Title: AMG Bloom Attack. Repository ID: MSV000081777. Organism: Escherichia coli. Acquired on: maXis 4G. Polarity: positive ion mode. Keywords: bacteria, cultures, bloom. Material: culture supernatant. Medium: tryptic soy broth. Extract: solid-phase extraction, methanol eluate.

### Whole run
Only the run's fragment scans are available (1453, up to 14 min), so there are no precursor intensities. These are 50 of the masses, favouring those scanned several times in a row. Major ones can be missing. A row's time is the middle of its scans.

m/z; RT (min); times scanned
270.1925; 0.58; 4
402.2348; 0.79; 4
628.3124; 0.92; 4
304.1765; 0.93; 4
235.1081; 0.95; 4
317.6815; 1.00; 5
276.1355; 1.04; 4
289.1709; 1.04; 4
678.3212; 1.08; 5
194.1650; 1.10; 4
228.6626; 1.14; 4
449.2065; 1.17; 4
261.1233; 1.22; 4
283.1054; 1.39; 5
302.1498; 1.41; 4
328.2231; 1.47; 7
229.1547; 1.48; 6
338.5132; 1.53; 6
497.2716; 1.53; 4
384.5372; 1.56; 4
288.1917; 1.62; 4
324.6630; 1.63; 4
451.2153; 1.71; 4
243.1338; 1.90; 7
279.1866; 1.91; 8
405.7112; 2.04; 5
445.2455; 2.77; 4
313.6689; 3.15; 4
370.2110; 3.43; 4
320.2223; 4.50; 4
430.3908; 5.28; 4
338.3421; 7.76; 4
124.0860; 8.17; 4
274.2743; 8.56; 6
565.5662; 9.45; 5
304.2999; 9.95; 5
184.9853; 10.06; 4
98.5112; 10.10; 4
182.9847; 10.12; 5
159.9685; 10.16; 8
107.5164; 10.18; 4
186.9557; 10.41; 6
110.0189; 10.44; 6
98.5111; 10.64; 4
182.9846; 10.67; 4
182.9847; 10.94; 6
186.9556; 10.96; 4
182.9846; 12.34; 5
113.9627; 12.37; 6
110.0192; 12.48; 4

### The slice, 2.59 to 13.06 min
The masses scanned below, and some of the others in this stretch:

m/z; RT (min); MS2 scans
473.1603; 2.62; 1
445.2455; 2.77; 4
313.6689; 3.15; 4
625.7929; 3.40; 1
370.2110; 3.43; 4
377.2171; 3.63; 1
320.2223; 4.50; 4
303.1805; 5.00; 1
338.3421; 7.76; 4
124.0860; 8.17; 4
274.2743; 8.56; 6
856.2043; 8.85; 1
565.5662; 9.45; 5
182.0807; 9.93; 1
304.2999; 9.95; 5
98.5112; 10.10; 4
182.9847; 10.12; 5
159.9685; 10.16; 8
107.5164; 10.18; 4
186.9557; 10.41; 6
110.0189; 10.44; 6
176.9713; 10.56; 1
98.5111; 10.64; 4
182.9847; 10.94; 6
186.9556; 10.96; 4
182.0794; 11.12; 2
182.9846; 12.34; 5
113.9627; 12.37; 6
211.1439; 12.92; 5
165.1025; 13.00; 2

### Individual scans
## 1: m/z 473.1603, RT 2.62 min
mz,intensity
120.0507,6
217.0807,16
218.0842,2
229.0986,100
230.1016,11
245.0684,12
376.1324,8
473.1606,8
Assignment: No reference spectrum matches. Formula: undetermined.

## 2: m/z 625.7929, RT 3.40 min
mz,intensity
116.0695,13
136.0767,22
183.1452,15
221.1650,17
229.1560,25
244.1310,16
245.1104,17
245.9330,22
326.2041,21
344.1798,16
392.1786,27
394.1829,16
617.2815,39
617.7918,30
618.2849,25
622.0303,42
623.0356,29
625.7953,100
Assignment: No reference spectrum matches. Formula: undetermined. By mass alone: 116.0695 C5H10NO2+.

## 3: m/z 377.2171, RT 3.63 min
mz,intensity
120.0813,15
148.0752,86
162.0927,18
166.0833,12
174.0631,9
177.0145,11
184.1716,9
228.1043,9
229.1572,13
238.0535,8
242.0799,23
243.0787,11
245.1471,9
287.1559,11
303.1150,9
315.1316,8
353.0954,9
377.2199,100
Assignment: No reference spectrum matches. Formula: undetermined. By mass alone: 120.0813 C8H10N+. Often a marker: 120.0813 (phenylalanine immonium); isomers are possible.

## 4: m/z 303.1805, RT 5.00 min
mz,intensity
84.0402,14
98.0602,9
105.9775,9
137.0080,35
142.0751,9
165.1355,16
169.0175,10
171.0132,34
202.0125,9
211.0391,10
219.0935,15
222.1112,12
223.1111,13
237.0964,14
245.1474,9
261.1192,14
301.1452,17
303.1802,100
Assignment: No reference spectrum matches. Formula: undetermined. By mass alone: 98.0602 C5H8NO+.

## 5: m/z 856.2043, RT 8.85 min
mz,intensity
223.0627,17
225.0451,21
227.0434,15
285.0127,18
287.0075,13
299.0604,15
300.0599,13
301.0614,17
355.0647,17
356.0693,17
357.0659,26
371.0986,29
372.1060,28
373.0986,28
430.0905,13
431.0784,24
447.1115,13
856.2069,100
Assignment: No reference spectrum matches. Formula: undetermined.

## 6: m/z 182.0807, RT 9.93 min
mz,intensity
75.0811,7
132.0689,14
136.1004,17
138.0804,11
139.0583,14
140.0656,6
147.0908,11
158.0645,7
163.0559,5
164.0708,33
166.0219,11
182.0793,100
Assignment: C9H12NO3+; most likely C9H11NO3 as [M+H]+. No structure assigned.

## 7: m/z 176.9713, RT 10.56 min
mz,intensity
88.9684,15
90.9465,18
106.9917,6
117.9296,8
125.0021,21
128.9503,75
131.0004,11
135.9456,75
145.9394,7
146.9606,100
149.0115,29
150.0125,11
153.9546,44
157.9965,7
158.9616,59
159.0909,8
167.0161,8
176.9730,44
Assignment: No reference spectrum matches. Formula: undetermined. Mass differences fit CH2O to 146.9606.

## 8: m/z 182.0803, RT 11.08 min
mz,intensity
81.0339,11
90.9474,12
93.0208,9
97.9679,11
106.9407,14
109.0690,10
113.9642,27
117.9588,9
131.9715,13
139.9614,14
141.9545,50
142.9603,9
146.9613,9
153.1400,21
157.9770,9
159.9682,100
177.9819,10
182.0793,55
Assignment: Ion formula probably C9H12NO3+. This scan alone may not settle the call. Much of the strong signal is not assigned to this ion.

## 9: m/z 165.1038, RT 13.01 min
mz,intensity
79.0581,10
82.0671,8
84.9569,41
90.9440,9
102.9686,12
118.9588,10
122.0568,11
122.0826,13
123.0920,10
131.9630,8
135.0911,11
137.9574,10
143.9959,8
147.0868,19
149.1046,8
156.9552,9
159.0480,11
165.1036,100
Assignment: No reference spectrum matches. Formula: undetermined. Mass differences fit C2H2O to 123.0920. By mass alone: 123.0920 C7H11N2+.

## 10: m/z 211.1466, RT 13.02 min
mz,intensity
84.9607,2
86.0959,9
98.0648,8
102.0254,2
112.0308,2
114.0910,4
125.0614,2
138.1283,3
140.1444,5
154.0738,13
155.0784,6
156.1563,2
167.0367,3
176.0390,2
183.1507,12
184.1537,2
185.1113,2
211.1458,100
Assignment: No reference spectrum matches. Formula: undetermined. Mass differences fit CO to 183.1507.

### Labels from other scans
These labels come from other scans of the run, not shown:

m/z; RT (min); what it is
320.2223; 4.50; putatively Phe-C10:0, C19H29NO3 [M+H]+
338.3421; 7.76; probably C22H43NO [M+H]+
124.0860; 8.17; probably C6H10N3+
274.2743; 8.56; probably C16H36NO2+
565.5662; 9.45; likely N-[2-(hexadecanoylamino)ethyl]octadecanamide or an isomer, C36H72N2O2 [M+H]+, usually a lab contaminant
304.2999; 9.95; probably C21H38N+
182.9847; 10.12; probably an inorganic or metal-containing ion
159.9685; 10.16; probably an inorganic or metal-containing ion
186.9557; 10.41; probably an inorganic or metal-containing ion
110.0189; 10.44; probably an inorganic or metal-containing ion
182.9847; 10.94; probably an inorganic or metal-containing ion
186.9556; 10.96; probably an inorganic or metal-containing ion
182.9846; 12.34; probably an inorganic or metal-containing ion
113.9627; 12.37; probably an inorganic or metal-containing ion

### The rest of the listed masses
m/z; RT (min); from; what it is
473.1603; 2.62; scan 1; not assigned
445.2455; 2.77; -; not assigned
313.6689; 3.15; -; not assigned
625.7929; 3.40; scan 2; not assigned
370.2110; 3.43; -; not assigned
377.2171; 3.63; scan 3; not assigned
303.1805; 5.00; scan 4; not assigned
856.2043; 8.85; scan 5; not assigned
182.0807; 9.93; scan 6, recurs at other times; probably C9H11NO3 [M+H]+ (perhaps background, or a peak's tail)
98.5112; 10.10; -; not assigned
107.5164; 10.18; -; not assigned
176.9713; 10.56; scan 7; not assigned
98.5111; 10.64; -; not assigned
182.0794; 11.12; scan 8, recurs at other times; tentatively C9H12NO3+ (the spectrum may be mixed) (perhaps background, or a peak's tail)
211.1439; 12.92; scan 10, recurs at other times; not assigned (perhaps background, or a peak's tail)
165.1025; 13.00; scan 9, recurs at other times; not assigned (perhaps background, or a peak's tail)